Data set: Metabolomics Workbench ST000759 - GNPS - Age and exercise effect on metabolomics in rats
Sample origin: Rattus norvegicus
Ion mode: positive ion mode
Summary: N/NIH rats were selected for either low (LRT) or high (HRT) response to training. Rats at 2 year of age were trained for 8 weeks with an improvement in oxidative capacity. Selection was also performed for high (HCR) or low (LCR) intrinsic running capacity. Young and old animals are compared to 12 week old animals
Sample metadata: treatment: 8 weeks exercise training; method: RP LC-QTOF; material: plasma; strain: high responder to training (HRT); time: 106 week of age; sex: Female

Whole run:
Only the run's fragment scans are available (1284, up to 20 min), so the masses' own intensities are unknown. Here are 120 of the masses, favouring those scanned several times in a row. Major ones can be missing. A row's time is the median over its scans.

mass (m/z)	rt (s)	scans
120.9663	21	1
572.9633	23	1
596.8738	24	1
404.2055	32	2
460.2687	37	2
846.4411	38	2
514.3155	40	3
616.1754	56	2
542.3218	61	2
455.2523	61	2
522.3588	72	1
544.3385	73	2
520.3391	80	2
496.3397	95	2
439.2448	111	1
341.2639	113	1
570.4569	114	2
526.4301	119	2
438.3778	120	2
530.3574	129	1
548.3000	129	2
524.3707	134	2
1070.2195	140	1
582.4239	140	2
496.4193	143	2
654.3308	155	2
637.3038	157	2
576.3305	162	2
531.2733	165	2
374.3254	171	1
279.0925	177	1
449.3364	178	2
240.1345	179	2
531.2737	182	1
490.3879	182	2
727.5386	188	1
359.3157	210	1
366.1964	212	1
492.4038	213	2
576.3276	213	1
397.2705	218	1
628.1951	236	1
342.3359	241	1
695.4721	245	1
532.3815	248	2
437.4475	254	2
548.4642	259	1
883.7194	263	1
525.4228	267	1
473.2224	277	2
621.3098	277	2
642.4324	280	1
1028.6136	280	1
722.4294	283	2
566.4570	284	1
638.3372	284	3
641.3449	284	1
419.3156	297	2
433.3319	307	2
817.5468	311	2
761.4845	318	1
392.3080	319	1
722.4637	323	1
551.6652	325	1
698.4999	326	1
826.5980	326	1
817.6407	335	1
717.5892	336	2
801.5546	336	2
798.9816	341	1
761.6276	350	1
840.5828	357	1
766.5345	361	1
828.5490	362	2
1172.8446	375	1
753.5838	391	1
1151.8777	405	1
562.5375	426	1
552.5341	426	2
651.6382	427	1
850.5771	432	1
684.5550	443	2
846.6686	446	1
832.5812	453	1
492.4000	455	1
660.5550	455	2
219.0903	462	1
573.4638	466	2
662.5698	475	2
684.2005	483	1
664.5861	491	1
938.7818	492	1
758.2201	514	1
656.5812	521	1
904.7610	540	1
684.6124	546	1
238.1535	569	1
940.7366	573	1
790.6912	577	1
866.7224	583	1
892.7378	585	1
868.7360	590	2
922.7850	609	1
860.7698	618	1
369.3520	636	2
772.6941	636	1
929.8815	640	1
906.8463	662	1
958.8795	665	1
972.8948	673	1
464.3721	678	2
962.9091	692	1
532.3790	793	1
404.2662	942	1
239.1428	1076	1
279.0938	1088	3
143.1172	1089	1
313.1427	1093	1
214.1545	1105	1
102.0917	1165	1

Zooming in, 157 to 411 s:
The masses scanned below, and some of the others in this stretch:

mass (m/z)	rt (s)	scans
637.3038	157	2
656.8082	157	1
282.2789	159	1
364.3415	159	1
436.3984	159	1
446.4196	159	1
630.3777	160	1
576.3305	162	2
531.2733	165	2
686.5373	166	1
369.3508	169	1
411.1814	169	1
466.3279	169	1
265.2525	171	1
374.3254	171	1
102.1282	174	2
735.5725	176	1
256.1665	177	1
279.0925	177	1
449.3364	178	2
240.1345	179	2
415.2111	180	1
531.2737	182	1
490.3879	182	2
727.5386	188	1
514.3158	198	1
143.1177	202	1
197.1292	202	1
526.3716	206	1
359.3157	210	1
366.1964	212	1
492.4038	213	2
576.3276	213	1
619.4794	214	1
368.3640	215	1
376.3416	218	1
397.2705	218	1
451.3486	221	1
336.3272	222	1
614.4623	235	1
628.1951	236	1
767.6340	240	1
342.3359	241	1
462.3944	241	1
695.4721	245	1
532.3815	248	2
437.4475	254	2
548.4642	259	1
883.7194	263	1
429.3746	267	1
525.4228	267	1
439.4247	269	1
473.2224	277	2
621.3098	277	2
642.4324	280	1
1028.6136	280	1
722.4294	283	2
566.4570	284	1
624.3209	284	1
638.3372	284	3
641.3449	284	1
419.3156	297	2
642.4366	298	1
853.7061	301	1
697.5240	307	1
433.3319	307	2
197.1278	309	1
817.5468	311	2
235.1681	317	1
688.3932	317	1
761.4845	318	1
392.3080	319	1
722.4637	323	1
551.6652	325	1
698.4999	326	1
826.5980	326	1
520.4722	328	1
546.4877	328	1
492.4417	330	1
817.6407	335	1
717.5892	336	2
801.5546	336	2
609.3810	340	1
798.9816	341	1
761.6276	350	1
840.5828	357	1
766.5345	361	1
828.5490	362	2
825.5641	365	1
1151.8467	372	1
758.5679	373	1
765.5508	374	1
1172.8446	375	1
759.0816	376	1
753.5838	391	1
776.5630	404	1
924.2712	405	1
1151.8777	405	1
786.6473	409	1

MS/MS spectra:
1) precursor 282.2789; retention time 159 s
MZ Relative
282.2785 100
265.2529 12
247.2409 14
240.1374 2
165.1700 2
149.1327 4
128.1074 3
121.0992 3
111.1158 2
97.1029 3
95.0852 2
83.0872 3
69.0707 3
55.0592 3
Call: Likely formula C18H35NO ([M+H]+, ion C18H36NO+). Confidence 0.76.
Peak assignments:
  69.0707 = C5H9+
  95.0852 = C7H11+ loss of C11H25NO
  128.1074 = C7H14NO+ loss of C11H22
  149.1327 = C11H17+
  247.2409 = C18H31+ loss of H2O + NH3
  265.2529 = C18H33O+ loss of NH3
  282.2785 = C18H36NO+ precursor

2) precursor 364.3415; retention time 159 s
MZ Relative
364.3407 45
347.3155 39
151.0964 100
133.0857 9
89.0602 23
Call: Likely 2-[2-(2-tetradecoxyethoxy)ethoxy]ethanol, CCCCCCCCCCCCCCOCCOCCOCCO or a close isomer (C20H42O4, [M+NH4]+). Confidence 0.72. Likely class: Organooxygen compounds.
Peak assignments:
  151.0964 = C6H15O4+
  347.3155 = C20H43O4+ loss of NH3
  364.3407 = C20H46NO4+ precursor

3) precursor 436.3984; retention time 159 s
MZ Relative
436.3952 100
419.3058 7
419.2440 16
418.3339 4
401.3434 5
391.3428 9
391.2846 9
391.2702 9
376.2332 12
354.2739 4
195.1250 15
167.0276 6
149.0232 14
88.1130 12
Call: Mass differences fit C2H7N to 391.3428. Small ions: 88.1130 C5H14N+.

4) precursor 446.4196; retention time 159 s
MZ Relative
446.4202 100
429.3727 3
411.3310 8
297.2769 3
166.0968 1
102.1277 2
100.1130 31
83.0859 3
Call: Candidate ion formulas, none certain: C26H56NO4+, score 0.42. Small ions: 100.1130 C6H14N+, 83.0859 C6H11+.

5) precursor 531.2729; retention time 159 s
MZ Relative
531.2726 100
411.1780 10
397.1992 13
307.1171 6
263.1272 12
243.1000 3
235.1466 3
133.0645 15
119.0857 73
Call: Tentative composition C33H39O6+. This ion alone may not settle the call. Confidence 0.87.
Peak assignments:
  119.0857 = C9H11+
  133.0645 = C9H9O+
  263.1272 = C15H19O4+
  307.1171 = C16H19O6+
  397.1992 = C24H29O5+ loss of C9H10O
  531.2726 = C33H39O6+ precursor

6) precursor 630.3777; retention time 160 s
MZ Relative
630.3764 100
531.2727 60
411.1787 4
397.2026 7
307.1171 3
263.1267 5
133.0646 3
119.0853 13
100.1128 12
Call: Candidate ion formulas, none certain: C39H52NO6+, score 0.35; C32H57NO9P+, score 0.15. Small ions: 119.0853 C9H11+, 100.1128 C6H14N+.

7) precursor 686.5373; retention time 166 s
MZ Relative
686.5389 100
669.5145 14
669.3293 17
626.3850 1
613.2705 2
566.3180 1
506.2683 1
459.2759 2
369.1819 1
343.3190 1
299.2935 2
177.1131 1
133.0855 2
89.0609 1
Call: Ion formula C35H76NO11+; adduct and structure open.

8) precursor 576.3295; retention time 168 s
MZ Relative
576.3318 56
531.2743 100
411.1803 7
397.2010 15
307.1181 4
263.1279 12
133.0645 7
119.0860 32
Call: Candidate ion formulas, none certain: C28H51NO9P+, score 0.42; C35H46NO6+, score 0.08. Mass differences fit C2H7N to 531.2743. Small ions: 119.0860 C9H11+.

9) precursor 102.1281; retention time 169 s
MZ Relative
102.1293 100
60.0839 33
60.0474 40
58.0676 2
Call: Tentative composition C6H16N+.

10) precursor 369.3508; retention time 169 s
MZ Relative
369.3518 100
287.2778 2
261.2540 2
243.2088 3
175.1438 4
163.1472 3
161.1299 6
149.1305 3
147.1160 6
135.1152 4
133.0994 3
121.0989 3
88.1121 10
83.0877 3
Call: Ion formula C27H45+; adduct and structure open.

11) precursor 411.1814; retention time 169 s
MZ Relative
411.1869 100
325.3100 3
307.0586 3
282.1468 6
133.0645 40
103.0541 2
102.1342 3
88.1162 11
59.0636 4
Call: Candidate ion formulas, none certain: C24H27O6+, score 0.21.

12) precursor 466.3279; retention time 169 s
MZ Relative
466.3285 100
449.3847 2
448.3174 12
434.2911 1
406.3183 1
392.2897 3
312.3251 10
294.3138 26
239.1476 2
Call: Ion formula C23H49NO6P+; adduct and structure open. A better scan would help confirm this.

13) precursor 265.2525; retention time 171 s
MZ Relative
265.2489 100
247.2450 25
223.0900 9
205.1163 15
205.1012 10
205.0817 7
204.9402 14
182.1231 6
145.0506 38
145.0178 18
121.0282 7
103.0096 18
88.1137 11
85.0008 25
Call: Not annotated.

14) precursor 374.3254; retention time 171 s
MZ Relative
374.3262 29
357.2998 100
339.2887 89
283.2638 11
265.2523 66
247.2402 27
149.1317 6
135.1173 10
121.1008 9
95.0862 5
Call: Lipid MG 18:1 (C21H40O4, [M+NH4]+); chains and positions are not fixed. Confidence 0.91.
Peak assignments:
  95.0862 = C7H11+
  121.1008 = C9H13+
  135.1173 = C10H15+
  149.1317 = C11H17+
  265.2523 = C18H33O+
  283.2638 = C18H35O2+ loss of C3H9NO2
  339.2887 = C21H39O3+ loss of H2O + NH3
  357.2998 = C21H41O4+ loss of NH3
  374.3262 = C21H44NO4+ precursor

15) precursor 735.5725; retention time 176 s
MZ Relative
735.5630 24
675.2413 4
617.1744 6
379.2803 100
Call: Comes out with scan 14, and together they fit one molecule, C21H40O4, as [M+NH4]+ there and [2M+Na]+ here. So this ion is probably C42H80NaO8+.
Peak assignments:
  379.2803 = C21H40NaO4+

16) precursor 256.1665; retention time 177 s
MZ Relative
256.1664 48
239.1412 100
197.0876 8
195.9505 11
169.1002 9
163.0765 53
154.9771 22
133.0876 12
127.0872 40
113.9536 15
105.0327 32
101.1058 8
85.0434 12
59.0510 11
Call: Mass differences fit NH3 to 239.1412. Small ions: 127.0872 C6H11N2O+.

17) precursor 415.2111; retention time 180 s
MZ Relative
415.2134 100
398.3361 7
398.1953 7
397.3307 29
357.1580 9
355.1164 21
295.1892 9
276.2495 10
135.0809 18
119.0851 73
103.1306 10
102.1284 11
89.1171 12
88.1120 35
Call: Small ions: 135.0809 C9H11O+, 119.0851 C9H11+, 102.1284 C6H16N+, 88.1120 C5H14N+.

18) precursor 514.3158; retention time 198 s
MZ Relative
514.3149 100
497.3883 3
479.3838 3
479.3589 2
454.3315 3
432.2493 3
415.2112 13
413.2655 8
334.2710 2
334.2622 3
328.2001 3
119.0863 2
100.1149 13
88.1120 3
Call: Small ions: 119.0863 C9H11+, 88.1120 C5H14N+.

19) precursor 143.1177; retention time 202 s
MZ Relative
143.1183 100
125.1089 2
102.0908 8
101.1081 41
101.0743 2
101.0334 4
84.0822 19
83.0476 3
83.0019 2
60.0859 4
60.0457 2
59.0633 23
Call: Tentative composition C7H15N2O+. This spectrum alone may not be enough to confirm it. Confidence 0.82.
Peak assignments:
  101.1081 = C5H13N2+ loss of C2H2O
  102.0908 = C5H12NO+ loss of C2H3N
  143.1183 = C7H15N2O+ precursor

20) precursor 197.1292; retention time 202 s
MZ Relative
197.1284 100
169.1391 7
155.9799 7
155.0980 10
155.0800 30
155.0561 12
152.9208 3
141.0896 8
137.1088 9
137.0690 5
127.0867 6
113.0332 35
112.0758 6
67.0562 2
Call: Tentative composition C10H17N2O2+. This spectrum alone may not be enough to confirm it.

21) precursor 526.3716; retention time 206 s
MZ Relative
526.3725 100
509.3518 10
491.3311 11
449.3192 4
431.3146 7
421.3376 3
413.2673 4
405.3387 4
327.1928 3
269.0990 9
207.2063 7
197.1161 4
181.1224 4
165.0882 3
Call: No annotation.

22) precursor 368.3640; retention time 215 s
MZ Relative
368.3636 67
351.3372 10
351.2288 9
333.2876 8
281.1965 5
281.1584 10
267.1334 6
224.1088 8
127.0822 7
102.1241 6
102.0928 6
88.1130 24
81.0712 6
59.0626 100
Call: Mass differences fit NH3 to 351.3372. Small ions: 88.1130 C5H14N+.

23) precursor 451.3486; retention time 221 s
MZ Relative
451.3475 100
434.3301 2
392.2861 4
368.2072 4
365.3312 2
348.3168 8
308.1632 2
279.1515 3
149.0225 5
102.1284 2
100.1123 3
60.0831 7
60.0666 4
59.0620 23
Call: Small ions: 102.1284 C6H16N+, 100.1123 C6H14N+.

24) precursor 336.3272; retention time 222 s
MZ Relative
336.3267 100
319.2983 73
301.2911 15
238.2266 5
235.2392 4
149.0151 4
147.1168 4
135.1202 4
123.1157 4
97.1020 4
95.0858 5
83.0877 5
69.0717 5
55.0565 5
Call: Tentative composition C22H42NO+. Confidence 0.78.
Peak assignments:
  95.0858 = C7H11+
  97.1020 = C7H13+
  147.1168 = C11H15+
  301.2911 = C22H37+ loss of H2O + NH3
  319.2983 = C22H39O+ loss of NH3
  336.3267 = C22H42NO+ precursor

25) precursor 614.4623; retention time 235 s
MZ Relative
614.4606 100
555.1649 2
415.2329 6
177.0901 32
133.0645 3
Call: Candidate ion formulas, none certain: C34H64NO8+, score 0.39.

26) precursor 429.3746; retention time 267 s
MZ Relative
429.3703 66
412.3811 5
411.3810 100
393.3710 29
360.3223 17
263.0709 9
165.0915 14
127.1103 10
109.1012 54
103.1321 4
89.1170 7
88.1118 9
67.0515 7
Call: Small ions: 109.1012 C8H13+, 88.1118 C5H14N+.

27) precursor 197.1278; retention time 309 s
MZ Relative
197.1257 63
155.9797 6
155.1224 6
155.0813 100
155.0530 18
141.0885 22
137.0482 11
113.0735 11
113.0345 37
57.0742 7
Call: Candidate ion formulas, none certain: C10H17N2O2+, score 0.38. Mass differences fit C3H6 to 155.0813. Small ions: 113.0345 C4H5N2O2+.

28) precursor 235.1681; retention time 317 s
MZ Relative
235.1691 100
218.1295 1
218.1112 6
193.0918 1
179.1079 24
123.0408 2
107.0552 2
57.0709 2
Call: [M+H]+ of C15H22O2; a weak lead is 3,5-Ditert-butyl-4-hydroxybenzaldehyde, CC(C)(C)c1cc(C=O)cc(C(C)(C)C)c1O or something close to it. Confidence 0.55.
Peak assignments:
  57.0709 = C4H9+ loss of C11H14O2
  179.1079 = C11H15O2+ loss of C4H8
  235.1691 = C15H23O2+ precursor
Ranked candidates for C15H22O2 [M+H]+:
  3,5-Ditert-butyl-4-hydroxybenzaldehyde, CC(C)(C)c1cc(C=O)cc(C(C)(C)C)c1O, p=0.43
  3,5-Di-tert-butylsalicylaldehyde, CC(C)(C)c1cc(C=O)c(O)c(C(C)(C)C)c1, p=0.06
  not listed, p=0.51

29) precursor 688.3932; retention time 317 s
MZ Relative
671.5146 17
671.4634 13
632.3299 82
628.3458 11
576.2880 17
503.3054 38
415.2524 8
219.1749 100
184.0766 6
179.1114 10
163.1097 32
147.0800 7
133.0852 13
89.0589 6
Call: Mass differences fit C4H8 to 632.3299. Small ions: 89.0589 C4H9O2+.

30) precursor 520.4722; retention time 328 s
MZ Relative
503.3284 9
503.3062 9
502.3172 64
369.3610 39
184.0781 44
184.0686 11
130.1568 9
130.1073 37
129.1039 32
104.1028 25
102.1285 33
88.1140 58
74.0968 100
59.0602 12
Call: Small ions: 102.1285 C6H16N+, 74.0968 C4H12N+, 59.0602 C2H7N2+.

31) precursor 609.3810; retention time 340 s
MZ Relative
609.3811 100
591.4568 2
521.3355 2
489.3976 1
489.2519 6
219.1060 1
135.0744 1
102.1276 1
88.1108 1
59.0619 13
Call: Tentative composition C36H54N2O4P+. This ion alone may not settle the call.

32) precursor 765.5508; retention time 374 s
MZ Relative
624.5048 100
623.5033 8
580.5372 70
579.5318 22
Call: Tentative composition C40H79NO10P+. What was isolated is the M+1 isotope of that ion.

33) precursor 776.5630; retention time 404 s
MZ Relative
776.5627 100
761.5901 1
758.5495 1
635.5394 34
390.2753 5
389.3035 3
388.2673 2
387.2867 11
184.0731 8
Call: Tentative composition C45H79NO7P+. A better scan would help confirm this. Confidence 0.77.
Peak assignments:
  184.0731 = C5H15NO4P+
  389.3035 = C25H41O3+
  390.2753 = C20H41NO4P+
  635.5394 = C43H71O3+ loss of C2H8NO4P
  758.5495 = C45H77NO6P+ loss of H2O
  776.5627 = C45H79NO7P+ precursor

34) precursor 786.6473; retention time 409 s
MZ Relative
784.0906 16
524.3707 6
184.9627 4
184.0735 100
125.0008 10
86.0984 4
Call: Tentative composition C44H89N3O6P+. This ion alone may not settle the call. Confidence 0.51.
Peak assignments:
  125.0008 = C2H6O4P+
  184.0735 = C5H15NO4P+

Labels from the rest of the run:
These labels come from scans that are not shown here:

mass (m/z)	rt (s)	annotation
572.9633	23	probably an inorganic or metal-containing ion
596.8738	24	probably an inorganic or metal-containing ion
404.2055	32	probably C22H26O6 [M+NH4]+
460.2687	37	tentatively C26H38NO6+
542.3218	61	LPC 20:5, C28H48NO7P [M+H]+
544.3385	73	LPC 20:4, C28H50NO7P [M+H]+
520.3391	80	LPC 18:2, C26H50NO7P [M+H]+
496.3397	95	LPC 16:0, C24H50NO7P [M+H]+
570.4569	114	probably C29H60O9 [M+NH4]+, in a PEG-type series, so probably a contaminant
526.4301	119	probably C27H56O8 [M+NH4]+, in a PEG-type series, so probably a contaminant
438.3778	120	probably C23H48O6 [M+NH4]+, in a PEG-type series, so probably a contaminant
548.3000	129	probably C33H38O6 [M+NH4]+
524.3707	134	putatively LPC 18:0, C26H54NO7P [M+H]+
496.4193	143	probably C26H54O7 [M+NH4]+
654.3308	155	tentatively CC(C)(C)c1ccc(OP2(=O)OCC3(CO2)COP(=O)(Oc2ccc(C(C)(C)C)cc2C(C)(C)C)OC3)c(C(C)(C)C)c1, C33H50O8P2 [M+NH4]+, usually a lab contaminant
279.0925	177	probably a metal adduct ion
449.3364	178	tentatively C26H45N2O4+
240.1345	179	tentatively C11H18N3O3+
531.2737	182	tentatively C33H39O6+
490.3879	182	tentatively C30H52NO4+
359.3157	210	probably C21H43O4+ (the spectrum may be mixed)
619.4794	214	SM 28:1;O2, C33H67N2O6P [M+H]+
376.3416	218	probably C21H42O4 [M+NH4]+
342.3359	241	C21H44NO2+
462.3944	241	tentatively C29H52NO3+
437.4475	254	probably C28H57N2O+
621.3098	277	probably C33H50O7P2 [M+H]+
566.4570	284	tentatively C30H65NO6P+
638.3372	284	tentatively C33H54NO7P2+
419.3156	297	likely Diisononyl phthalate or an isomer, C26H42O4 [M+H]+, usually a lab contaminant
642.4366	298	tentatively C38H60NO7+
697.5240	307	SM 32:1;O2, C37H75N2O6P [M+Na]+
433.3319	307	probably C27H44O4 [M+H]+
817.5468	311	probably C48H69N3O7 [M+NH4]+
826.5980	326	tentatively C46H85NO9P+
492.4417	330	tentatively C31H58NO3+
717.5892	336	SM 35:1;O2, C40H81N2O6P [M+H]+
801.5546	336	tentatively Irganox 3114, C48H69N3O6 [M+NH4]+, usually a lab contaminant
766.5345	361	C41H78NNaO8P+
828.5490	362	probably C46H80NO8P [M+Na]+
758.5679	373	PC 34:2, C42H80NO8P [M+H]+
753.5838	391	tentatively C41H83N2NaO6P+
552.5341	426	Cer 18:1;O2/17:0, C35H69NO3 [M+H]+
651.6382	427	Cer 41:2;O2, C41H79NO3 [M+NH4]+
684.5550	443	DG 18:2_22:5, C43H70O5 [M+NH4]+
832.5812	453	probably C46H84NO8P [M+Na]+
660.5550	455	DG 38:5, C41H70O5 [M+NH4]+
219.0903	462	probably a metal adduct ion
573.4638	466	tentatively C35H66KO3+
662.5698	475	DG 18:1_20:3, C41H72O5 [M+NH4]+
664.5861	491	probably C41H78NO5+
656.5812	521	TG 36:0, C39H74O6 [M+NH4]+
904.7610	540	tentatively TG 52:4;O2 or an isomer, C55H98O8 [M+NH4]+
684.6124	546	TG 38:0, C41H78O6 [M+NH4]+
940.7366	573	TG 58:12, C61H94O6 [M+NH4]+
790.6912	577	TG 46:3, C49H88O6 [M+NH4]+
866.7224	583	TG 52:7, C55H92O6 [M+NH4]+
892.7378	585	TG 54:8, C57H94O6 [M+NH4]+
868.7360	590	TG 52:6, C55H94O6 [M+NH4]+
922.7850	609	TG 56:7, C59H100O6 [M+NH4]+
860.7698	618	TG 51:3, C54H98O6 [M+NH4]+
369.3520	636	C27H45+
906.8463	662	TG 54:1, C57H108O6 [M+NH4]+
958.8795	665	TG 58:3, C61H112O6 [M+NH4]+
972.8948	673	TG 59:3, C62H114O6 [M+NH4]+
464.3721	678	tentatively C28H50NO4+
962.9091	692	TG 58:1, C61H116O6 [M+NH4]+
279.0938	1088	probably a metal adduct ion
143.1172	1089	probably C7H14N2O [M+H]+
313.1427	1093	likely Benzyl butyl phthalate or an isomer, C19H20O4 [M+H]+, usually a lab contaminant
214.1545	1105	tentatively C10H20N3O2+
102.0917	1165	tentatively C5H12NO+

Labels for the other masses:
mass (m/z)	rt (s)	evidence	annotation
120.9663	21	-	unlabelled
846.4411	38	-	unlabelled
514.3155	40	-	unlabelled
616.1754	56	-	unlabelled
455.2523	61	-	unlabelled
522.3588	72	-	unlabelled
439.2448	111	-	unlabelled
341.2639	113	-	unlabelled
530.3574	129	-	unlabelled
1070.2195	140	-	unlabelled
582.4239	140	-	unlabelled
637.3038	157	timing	probably [M+H]+ of the molecule that gives 654.3308 (C33H50O8P2), usually a lab contaminant
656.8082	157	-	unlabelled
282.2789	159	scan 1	probably C18H35NO [M+H]+
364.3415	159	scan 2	likely 2-[2-(2-tetradecoxyethoxy)ethoxy]ethanol or an isomer, C20H42O4 [M+NH4]+, usually a lab contaminant
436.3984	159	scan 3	unlabelled
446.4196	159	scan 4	unlabelled
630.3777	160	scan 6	unlabelled
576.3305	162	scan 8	unlabelled
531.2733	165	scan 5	tentatively C33H39O6+
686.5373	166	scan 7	probably C35H76NO11+
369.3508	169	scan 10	probably C27H45+
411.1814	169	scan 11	unlabelled
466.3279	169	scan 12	probably C23H49NO6P+
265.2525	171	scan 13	unlabelled
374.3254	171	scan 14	MG 18:1, C21H40O4 [M+NH4]+
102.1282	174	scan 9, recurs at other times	tentatively C6H16N+ (perhaps background, or a peak's tail)
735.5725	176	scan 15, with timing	probably [2M+Na]+ of the molecule that gives 374.3254 (MG 18:1)
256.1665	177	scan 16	unlabelled
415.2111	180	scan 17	unlabelled
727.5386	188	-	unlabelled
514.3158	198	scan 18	unlabelled
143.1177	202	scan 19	tentatively C7H15N2O+
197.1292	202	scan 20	tentatively C10H17N2O2+
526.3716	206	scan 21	unlabelled
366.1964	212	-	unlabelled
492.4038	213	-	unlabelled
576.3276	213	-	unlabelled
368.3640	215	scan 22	unlabelled
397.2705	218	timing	probably [M+K]+ of the molecule that gives 376.3416 (C21H42O4)
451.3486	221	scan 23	unlabelled
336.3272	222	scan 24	tentatively C22H42NO+
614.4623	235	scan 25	unlabelled
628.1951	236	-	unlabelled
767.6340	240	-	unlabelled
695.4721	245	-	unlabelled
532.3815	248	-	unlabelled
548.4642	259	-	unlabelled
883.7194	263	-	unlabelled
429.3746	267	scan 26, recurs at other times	unlabelled (perhaps background, or a peak's tail)
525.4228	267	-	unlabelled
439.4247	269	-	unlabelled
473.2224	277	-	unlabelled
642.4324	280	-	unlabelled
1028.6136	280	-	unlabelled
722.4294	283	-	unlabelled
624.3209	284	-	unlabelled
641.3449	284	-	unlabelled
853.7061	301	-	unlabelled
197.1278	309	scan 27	unlabelled
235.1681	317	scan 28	tentatively 3,5-Ditert-butyl-4-hydroxybenzaldehyde or an isomer, C15H22O2 [M+H]+, usually a lab contaminant
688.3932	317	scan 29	unlabelled
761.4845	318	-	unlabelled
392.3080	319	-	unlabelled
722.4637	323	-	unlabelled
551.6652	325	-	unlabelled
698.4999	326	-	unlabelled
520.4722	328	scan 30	unlabelled
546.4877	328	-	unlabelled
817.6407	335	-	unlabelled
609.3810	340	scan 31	tentatively C36H54N2O4P+
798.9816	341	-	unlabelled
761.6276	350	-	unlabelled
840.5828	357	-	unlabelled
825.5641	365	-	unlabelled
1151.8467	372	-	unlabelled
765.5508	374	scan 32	perhaps an isotope peak of C40H79NO10P+
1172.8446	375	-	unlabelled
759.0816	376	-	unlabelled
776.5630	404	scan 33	tentatively C45H79NO7P+
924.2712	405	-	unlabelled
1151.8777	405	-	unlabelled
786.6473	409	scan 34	tentatively C44H89N3O6P+
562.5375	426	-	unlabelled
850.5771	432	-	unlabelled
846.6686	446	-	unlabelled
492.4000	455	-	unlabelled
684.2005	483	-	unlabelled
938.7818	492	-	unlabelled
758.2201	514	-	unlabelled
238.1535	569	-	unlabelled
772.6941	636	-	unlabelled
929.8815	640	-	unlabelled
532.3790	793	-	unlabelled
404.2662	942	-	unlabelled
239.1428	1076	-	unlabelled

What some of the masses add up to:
- At 155 s, 2 masses probably come from one molecule, tentatively CC(C)(C)c1ccc(OP2(=O)OCC3(CO2)COP(=O)(Oc2ccc(C(C)(C)C)cc2C(C)(C)C)OC3)c(C(C)(C)C)c1 (C33H50O8P2), usually a lab contaminant: 654.3308 [M+NH4]+ and 637.3038 [M+H]+.
- At 171 s, 2 masses probably come from one molecule, MG 18:1 (C21H40O4): 374.3254 [M+NH4]+ and 735.5725 [2M+Na]+.
- At 218 s, 2 masses probably come from one molecule, C21H42O4: 376.3416 [M+NH4]+ and 397.2705 [M+K]+.